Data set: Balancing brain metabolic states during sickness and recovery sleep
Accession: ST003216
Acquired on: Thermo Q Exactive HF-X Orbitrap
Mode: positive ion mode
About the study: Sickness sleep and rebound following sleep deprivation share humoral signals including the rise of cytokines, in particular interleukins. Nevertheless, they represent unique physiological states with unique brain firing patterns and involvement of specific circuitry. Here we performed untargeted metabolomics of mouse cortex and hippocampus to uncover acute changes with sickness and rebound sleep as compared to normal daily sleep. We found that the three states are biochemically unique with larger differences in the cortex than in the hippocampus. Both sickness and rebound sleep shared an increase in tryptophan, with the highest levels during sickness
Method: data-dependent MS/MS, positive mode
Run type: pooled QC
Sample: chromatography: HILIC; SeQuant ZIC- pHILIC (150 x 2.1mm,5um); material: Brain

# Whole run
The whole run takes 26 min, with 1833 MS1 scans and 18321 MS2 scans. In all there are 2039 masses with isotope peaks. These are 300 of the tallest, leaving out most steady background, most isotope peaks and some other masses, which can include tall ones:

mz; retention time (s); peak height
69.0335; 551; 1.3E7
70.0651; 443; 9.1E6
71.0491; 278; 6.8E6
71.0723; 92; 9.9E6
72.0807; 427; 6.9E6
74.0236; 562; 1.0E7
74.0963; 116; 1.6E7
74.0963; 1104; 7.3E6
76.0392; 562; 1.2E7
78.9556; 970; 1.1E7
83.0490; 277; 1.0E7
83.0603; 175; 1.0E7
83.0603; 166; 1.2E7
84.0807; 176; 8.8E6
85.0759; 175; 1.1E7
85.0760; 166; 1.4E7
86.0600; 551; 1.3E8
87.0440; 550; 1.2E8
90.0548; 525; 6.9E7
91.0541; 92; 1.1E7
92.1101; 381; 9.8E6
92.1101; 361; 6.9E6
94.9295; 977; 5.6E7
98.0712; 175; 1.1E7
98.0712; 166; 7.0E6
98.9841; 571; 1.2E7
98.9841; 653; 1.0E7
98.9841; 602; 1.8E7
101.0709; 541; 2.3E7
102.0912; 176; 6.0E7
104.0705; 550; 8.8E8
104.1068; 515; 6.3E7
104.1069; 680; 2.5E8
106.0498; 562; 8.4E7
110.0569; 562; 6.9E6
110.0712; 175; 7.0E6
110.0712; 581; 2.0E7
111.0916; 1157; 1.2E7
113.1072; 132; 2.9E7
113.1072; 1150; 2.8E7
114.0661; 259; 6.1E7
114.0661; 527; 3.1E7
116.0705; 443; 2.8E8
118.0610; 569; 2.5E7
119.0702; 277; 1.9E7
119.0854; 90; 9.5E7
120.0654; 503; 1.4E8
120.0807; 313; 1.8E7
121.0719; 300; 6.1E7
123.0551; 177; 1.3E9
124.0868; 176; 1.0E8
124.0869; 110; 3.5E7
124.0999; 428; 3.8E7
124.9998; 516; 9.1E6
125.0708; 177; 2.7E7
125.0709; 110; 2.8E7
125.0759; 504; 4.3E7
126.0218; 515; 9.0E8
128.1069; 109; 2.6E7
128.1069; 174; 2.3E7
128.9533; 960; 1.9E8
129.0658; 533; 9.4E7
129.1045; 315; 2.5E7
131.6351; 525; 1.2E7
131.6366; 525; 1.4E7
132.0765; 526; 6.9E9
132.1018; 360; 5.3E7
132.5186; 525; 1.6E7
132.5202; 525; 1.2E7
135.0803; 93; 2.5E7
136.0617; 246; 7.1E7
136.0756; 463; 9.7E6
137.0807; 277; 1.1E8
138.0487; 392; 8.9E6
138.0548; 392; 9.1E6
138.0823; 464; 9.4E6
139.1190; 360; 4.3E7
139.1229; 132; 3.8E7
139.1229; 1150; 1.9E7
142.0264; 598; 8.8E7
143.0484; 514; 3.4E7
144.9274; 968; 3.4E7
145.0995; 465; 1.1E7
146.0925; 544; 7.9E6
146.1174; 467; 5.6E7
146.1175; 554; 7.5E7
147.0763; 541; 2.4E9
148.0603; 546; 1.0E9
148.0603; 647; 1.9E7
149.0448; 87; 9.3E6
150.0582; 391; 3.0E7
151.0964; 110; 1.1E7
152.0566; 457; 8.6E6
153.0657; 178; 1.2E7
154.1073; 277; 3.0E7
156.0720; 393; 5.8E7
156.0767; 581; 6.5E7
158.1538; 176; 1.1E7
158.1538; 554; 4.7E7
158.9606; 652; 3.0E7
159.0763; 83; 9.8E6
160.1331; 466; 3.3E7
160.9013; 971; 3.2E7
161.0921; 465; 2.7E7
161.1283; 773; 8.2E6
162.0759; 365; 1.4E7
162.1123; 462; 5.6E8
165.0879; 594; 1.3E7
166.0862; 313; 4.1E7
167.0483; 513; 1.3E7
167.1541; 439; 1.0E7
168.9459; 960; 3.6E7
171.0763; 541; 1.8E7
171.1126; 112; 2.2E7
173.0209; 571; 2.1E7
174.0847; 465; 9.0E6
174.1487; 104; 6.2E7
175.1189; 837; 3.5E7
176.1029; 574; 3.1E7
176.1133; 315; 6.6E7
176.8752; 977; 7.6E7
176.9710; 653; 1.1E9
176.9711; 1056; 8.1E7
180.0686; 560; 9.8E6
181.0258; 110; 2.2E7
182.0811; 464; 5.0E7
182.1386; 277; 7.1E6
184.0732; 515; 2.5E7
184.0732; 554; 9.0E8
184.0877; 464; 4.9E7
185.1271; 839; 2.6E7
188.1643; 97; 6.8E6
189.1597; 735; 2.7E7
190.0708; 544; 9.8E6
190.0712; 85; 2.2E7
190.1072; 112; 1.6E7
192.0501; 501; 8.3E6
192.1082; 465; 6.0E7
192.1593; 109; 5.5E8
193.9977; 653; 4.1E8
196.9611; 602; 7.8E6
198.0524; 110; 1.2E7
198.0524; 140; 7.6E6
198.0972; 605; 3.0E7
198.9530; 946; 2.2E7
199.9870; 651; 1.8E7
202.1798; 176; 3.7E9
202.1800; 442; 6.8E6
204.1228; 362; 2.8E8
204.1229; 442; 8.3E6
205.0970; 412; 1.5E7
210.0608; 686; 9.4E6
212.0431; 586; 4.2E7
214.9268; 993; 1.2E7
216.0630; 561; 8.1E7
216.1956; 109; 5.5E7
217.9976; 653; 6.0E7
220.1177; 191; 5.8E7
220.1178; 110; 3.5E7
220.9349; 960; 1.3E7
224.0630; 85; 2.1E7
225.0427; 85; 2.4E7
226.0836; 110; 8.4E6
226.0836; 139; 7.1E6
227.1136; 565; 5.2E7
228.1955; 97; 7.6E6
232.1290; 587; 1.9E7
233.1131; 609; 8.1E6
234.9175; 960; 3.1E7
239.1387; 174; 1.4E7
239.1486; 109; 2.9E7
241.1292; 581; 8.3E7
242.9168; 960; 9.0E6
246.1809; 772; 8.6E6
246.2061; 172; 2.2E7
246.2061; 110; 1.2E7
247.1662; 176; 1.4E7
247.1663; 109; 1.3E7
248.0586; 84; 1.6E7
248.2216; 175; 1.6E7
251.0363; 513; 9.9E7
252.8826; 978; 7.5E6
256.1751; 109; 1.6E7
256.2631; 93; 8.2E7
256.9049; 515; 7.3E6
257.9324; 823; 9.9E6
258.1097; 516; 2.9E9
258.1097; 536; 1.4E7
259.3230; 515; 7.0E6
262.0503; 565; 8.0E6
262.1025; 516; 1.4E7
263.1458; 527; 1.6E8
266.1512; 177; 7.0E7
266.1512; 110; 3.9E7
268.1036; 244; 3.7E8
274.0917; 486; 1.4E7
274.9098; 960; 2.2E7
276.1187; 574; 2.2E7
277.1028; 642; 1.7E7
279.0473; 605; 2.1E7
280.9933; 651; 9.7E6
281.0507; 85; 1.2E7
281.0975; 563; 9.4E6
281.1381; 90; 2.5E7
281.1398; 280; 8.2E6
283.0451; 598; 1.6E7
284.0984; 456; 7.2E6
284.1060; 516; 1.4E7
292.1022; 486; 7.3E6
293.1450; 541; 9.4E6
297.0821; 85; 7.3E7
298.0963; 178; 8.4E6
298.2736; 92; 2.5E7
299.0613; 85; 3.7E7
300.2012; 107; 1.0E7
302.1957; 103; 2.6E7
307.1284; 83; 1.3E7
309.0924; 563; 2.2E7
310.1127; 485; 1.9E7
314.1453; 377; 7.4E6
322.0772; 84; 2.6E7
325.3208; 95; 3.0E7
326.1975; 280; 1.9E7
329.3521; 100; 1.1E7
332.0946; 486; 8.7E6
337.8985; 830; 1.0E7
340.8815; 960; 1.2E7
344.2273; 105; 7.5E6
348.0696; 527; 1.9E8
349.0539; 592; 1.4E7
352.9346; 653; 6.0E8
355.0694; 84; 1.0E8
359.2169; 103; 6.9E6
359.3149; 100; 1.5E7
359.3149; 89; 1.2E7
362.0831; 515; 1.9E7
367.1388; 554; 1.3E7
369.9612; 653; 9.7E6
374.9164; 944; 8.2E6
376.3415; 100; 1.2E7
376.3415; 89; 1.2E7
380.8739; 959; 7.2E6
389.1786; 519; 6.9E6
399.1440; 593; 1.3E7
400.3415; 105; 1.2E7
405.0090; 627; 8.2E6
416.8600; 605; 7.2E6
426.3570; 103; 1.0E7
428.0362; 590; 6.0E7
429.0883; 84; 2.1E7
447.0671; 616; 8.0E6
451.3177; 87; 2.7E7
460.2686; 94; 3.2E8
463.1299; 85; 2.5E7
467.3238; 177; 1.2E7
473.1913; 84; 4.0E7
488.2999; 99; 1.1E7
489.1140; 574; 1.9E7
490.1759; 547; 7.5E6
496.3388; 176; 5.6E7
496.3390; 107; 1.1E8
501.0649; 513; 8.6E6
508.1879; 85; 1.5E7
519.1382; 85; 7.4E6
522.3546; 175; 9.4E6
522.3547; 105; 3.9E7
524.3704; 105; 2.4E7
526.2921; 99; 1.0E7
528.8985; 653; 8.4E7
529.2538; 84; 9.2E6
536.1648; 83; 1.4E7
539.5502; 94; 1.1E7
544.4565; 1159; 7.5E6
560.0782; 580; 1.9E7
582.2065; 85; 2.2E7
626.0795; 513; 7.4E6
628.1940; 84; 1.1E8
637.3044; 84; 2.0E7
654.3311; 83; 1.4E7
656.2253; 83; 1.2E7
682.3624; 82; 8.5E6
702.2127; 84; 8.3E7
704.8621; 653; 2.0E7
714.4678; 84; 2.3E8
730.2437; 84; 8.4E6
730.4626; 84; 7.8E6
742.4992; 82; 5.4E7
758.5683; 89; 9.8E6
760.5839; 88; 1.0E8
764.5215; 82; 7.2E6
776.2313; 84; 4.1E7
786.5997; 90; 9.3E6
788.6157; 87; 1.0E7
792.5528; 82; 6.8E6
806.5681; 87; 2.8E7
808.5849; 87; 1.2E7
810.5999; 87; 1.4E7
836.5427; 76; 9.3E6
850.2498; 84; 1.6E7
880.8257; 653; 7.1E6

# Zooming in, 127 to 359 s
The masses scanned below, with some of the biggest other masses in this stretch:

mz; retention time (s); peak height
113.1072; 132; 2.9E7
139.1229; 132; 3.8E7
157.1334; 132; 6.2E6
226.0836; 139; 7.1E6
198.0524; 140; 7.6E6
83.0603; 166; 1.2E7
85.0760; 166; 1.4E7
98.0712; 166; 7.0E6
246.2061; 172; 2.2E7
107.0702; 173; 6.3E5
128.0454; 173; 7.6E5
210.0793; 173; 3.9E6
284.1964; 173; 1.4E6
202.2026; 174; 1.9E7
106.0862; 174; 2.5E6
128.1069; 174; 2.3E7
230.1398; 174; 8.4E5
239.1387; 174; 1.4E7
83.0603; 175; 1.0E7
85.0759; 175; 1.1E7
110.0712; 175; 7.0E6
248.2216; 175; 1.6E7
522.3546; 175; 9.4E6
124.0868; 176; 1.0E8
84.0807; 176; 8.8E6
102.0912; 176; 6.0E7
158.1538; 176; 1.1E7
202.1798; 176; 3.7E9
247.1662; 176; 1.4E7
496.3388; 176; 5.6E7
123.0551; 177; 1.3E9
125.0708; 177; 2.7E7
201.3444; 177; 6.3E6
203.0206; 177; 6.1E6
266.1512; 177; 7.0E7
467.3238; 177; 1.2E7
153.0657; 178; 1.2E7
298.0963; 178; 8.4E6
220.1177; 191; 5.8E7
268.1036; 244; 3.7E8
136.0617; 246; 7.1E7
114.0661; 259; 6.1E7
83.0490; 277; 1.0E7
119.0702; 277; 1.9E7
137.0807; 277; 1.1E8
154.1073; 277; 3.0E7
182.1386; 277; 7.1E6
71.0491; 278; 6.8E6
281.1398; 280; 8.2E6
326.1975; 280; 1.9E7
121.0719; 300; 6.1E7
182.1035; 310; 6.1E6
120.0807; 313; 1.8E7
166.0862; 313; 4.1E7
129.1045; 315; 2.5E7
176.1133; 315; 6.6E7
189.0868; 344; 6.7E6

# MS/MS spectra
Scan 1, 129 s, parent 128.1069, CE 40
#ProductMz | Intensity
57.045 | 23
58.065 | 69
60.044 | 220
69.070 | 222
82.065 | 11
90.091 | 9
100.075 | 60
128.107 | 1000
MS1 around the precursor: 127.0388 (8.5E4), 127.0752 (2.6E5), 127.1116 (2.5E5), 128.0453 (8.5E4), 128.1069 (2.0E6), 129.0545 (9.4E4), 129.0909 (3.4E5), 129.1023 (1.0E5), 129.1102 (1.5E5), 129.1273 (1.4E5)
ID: Composition C7H14NO+; not identified further.
Assigned peaks:
128.107 C7H14NO+ (precursor)
100.075 C5H10NO+ loss of C2H4
90.091 C4H12NO+ loss of C3H2
82.065 C5H8N+ loss of C2H6O
69.070 C5H9+ loss of C2H5NO
60.044 C2H6NO+ loss of C5H8
58.065 C3H8N+ loss of C4H6O

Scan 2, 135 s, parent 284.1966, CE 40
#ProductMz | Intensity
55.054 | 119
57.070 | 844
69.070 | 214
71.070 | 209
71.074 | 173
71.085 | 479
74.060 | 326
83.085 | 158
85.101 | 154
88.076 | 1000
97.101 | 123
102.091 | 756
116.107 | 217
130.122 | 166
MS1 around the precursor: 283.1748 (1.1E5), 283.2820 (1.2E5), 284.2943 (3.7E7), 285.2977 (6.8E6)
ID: Ion formula probably C14H26N3O3+. This spectrum alone may not be enough to confirm it. The spectrum may be mixed.
Assigned peaks:
130.122 C7H16NO+
116.107 C6H14NO+
102.091 C5H12NO+
97.101 C7H13+
88.076 C4H10NO+
85.101 C6H13+
83.085 C6H11+
74.060 C3H8NO+
71.085 C5H11+
69.070 C5H9+
57.070 C4H9+
55.054 C4H7+

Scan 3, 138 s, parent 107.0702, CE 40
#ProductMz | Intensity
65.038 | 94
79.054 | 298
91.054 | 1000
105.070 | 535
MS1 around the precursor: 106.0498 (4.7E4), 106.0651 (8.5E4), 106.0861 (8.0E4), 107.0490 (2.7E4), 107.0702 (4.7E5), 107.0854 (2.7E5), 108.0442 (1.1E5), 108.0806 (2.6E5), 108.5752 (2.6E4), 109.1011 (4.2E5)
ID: Composition C4H11O3+; not identified further. A better scan would help confirm this. Some main peaks are unassigned, so the spectrum may be mixed.

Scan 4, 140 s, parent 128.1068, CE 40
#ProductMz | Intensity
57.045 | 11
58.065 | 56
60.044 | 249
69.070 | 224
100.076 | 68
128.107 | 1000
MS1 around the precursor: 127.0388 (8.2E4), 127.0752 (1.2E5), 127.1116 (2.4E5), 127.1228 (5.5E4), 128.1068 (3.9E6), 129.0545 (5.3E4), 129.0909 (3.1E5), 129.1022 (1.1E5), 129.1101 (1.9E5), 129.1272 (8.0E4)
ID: Composition C7H14NO+; not identified further.
Assigned peaks:
128.107 C7H14NO+ (precursor)
100.076 C5H10NO+ loss of C2H4
69.070 C5H9+ loss of C2H5NO
60.044 C2H6NO+ loss of C5H8
58.065 C3H8N+ loss of C4H6O
Possible structures for C7H13NO [M+H]+ (probability):
N-cyclopentylacetamide, CC(=O)NC1CCCC1, p=0.17
2,4,4-trimethyl-5,6-dihydro-1,3-oxazine, CC1=NC(C)(C)CCO1, p=0.04
none of these, p=0.79

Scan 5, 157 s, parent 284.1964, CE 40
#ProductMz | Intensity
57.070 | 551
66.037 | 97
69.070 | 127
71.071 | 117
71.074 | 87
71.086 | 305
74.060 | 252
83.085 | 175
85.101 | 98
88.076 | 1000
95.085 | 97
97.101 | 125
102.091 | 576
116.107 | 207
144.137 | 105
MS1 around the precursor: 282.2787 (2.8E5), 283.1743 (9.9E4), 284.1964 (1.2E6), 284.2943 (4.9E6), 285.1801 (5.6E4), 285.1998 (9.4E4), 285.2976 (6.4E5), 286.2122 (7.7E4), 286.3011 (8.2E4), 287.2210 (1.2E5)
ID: Ion formula probably C14H26N3O3+. This spectrum alone may not be enough to confirm it. The spectrum may be mixed.
Assigned peaks:
144.137 C8H18NO+
116.107 C6H14NO+
102.091 C5H12NO+
97.101 C7H13+
95.085 C7H11+
88.076 C4H10NO+
85.101 C6H13+
83.085 C6H11+
74.060 C3H8NO+
71.086 C5H11+
69.070 C5H9+
57.070 C4H9+

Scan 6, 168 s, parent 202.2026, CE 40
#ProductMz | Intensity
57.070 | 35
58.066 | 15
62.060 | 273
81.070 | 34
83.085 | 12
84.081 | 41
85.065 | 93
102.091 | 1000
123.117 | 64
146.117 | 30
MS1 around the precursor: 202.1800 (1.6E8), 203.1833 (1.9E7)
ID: Not annotated. The spectrum may be mixed.

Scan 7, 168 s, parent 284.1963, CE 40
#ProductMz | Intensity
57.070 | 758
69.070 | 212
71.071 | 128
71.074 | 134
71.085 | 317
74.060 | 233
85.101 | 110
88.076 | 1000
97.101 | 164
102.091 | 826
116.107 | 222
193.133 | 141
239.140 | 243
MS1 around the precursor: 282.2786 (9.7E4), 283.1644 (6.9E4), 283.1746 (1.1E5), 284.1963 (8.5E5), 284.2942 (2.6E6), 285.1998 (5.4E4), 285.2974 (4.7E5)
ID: Tentative formulas, best first: C14H26N3O3+, score 0.86. If right, neutral C14H25N3O3, [M+H]+. Assuming C14H26N3O3+: fragments: 239.140 C12H19N2O3+, 193.133 C11H17N2O+, 116.107 C6H14NO+, 102.091 C5H12NO+, 97.101 C7H13+, 88.076 C4H10NO+, 85.101 C6H13+, 74.060 C3H8NO+, 71.085 C5H11+, 69.070 C5H9+, 57.070 C4H9+. The spectrum may be mixed.

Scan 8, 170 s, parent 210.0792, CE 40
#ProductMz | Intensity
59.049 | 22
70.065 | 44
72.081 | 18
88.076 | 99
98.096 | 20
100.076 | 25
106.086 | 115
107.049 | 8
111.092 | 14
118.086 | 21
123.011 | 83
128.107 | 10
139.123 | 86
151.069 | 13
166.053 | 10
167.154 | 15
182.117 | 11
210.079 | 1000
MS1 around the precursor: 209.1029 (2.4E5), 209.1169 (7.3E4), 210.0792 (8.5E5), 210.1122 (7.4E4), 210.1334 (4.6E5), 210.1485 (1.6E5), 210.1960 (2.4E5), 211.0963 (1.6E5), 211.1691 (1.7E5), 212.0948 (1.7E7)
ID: Composition C7H16NO4S+; not identified further.
Assigned peaks:
210.079 C7H16NO4S+ (precursor)
166.053 C5H12NO3S+ loss of C2H4O
128.107 C7H14NO+ loss of H2O3S
123.011 C3H7O3S+ loss of C4H9NO
118.086 C5H12NO2+ loss of C2H4O2S
107.049 C7H7O+
106.086 C4H12NO2+
100.076 C5H10NO+
98.096 C6H12N+
88.076 C4H10NO+
72.081 C4H10N+
70.065 C4H8N+
59.049 C3H7O+
Possible structures (probability):
3-[bis(2-hydroxyethyl)amino]propane-1-sulfonic acid, O=S(=O)(O)CCCN(CCO)CCO as [M+H-H2O]+, p=0.19
3[N-Morpholino]propane sulfonic acid, O=S(=O)(O)CCCN1CCOCC1 as [M+H]+, p=0.04
none of these, p=0.77

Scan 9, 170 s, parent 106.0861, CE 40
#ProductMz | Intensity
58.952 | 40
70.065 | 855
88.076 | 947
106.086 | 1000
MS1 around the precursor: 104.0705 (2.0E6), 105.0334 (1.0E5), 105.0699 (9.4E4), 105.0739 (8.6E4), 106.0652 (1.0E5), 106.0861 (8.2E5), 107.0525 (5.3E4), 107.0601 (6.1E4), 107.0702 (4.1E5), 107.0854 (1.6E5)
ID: Composition C4H12NO2+; not identified further.
Assigned peaks:
106.086 C4H12NO2+ (precursor)
88.076 C4H10NO+ loss of H2O
70.065 C4H8N+ loss of 2 H2O
Possible structures for C4H11NO2 [M+H]+ (probability):
Diethanolamine, OCCNCCO, p=0.07
1-[hydroxy(methyl)amino]propan-2-ol, CC(O)CN(C)O, p=0.07
4-aminobutane-2,2-diol, CC(O)(O)CCN, p=0.05
1-(methylamino)propane-2,2-diol, CNCC(C)(O)O, p=0.04
1-aminobutane-1,3-diol, CC(O)CC(N)O, p=0.04
none of these, p=0.73

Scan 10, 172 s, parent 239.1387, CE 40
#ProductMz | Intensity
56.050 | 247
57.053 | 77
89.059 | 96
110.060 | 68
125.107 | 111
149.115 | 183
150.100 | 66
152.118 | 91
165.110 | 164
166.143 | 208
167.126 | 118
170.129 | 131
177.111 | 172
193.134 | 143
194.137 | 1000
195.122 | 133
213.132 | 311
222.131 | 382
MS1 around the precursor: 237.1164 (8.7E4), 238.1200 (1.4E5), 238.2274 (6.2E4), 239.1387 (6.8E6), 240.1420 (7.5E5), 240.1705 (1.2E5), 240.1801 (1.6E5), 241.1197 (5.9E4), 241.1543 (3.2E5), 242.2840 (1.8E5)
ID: Ion formula probably C12H19N2O3+. This spectrum alone may not be enough to confirm it. Some main peaks are unassigned, so the spectrum may be mixed.

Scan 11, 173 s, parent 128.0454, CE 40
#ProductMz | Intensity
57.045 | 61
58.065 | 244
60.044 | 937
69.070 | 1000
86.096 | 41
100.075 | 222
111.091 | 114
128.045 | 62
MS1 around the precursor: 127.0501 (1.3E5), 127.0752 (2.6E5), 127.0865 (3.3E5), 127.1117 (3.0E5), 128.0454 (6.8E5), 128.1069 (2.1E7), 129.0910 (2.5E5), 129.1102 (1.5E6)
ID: By mass alone: 60.044 C2H6NO+, 57.045 C2H5N2+. The spectrum may be mixed.

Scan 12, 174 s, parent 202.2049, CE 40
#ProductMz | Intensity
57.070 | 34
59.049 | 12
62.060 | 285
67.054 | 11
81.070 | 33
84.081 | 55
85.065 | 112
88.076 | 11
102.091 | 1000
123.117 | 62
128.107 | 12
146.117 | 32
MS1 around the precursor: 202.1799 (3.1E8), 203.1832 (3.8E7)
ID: Not annotated. The spectrum may be mixed.

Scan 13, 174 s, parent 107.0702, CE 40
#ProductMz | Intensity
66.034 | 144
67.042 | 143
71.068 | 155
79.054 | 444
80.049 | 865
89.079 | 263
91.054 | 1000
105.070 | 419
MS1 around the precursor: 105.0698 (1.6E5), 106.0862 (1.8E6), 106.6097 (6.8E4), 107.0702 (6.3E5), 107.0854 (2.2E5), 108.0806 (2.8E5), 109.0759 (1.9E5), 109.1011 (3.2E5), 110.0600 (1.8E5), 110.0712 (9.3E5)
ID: Unknown.

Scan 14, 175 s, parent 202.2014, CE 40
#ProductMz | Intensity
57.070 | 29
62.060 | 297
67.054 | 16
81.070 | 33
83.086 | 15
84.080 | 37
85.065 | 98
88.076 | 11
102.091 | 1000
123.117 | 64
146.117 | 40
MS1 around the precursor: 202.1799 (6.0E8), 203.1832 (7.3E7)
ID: Not annotated. The spectrum may be mixed.

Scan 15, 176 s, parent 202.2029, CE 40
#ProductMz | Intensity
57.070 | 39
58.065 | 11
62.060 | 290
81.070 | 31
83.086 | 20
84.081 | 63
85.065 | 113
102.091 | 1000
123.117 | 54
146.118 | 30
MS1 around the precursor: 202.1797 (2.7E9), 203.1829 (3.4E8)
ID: Unknown. The spectrum may be mixed.

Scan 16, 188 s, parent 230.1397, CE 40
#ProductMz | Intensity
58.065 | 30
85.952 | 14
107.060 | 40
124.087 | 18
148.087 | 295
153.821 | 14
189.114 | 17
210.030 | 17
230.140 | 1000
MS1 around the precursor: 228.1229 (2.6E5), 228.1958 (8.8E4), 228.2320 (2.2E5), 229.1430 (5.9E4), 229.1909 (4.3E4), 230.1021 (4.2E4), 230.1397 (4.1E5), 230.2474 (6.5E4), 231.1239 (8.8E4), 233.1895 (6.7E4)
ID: Composition C12H16N5+; not identified further. Likely class: Diazines.
Assigned peaks:
230.140 C12H16N5+ (precursor)
189.114 C10H13N4+ loss of C2H3N
148.087 C8H10N3+ loss of C4H6N2
124.087 C6H10N3+
107.060 C6H7N2+
58.065 C3H8N+

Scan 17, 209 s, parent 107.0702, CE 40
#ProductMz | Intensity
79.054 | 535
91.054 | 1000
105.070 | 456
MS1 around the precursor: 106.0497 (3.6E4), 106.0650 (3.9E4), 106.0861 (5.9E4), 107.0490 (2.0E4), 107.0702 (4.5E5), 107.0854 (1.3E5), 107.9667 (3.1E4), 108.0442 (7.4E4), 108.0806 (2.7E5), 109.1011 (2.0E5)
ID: Composition C4H11O3+; not identified further. A better scan would help confirm this. Some main peaks are unassigned, so the spectrum may be mixed.

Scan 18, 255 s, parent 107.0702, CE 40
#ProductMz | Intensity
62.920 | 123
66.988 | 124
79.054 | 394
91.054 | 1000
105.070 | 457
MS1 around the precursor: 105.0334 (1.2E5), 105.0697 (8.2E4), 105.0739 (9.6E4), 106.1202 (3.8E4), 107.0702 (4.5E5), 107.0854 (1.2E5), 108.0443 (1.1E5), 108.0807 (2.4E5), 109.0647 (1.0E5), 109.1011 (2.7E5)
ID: Composition C4H11O3+; not identified further. A better scan would help confirm this. Some main peaks are unassigned, so the spectrum may be mixed.

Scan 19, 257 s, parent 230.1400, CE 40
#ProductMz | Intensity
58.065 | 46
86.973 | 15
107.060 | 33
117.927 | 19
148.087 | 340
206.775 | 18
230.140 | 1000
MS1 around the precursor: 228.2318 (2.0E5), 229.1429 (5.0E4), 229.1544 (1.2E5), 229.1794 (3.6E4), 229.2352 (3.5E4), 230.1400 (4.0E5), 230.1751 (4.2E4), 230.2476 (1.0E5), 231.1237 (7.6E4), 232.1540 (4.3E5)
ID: Ion formula probably C12H16N5+.
Assigned peaks:
230.140 C12H16N5+ (precursor)
148.087 C8H10N3+ loss of C4H6N2
107.060 C6H7N2+
58.065 C3H8N+

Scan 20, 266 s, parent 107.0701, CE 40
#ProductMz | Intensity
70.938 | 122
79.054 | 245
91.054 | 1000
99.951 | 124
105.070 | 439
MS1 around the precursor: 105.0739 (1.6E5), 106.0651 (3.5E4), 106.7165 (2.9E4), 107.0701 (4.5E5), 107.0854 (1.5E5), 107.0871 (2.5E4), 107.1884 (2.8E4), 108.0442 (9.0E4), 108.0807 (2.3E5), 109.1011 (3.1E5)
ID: Ion formula probably C4H11O3+. A better scan would help confirm this. Some main peaks are unassigned, so the spectrum may be mixed.

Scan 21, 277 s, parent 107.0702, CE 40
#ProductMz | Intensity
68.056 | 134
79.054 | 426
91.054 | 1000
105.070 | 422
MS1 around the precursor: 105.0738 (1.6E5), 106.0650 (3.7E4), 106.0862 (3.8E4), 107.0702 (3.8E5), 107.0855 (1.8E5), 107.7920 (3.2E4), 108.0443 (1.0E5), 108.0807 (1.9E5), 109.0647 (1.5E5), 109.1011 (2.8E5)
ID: C4H11O3+; most likely C4H10O3 as [M+H]+. No structure assigned. Some main peaks are unassigned, so the spectrum may be mixed.

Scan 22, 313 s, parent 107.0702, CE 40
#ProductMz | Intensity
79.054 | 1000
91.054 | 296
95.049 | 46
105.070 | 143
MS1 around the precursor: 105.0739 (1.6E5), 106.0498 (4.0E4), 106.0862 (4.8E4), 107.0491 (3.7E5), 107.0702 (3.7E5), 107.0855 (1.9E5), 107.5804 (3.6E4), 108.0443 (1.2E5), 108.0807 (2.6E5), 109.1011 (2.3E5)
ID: Ion formula probably C4H11O3+. Some main peaks are unassigned, so the spectrum may be mixed. The spectrum may be mixed.

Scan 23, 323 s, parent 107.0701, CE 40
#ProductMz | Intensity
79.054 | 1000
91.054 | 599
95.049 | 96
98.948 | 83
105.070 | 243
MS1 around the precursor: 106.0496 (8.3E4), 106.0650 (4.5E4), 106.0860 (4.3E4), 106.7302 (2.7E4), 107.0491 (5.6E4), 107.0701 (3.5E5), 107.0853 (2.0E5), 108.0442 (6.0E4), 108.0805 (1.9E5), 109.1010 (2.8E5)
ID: Composition C4H11O3+; not identified further. A better scan would help confirm this. Some main peaks are unassigned, so the spectrum may be mixed.

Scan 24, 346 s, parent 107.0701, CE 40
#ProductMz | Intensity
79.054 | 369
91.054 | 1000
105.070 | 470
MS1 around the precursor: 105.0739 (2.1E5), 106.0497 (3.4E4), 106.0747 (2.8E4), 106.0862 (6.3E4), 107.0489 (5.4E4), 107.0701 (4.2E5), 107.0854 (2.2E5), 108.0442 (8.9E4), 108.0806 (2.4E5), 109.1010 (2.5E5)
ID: C4H11O3+; most likely C4H10O3 as [M+H]+. No structure assigned. Some main peaks are unassigned, so the spectrum may be mixed.

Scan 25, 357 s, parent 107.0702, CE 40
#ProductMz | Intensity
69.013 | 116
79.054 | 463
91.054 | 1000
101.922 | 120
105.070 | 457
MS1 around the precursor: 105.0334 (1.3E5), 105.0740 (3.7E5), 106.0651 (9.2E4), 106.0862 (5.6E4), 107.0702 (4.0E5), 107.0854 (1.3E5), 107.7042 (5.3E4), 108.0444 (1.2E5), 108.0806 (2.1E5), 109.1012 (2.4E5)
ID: Ion formula probably C4H11O3+. A better scan would help confirm this. Some main peaks are unassigned, so the spectrum may be mixed.

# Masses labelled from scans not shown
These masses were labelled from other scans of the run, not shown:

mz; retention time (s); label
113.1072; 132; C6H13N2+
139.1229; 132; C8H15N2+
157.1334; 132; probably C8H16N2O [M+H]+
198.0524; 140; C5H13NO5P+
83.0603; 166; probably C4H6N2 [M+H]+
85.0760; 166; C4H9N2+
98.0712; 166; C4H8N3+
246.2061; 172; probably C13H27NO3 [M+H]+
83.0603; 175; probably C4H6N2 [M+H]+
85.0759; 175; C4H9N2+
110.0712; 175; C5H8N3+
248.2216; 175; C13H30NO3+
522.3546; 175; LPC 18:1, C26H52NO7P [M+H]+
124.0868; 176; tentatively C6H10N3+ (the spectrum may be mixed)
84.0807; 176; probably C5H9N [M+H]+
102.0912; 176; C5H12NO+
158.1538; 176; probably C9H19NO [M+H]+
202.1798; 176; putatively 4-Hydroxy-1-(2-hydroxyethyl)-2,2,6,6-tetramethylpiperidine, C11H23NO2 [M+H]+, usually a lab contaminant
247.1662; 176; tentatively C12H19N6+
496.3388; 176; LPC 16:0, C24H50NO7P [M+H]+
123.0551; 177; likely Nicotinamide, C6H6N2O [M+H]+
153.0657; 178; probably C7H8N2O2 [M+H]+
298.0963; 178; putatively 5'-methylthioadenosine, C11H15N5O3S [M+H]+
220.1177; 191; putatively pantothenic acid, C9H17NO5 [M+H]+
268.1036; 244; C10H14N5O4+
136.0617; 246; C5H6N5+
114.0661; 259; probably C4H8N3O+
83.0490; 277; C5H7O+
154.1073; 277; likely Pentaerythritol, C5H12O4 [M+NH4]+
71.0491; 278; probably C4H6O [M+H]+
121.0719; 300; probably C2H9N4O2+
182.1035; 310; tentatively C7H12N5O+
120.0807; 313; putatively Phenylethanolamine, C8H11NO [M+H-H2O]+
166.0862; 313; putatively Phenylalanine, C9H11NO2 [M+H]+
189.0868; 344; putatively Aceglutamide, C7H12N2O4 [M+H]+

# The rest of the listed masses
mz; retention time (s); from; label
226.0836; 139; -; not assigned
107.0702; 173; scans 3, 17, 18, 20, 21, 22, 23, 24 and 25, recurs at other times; probably C4H10O3 [M+H]+ (the spectrum may be mixed) (perhaps background, or a peak's tail)
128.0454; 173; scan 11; not assigned
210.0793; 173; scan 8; C7H16NO4S+
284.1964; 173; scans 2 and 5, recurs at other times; tentatively C14H26N3O3+ (the spectrum may be mixed) (perhaps background, or a peak's tail)
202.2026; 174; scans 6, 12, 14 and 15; not assigned
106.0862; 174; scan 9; C4H12NO2+
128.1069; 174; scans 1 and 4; C7H14NO+
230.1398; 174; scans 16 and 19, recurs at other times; C12H16N5+ (perhaps background, or a peak's tail)
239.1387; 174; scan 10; tentatively C12H19N2O3+ (the spectrum may be mixed)
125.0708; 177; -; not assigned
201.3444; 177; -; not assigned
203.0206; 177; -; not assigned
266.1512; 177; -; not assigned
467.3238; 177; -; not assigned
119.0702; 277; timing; probably [M+H-H2O]+ of the molecule that gives 154.1073 (likely Pentaerythritol)
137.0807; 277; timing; probably [M+H]+ of the molecule that gives 154.1073 (likely Pentaerythritol)
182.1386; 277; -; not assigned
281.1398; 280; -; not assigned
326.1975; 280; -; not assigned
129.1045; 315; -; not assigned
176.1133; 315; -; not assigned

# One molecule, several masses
- At 277 s, 3 masses probably come from one molecule, likely Pentaerythritol (C5H12O4): 154.1073 [M+NH4]+, 137.0807 [M+H]+ and 119.0702 [M+H-H2O]+.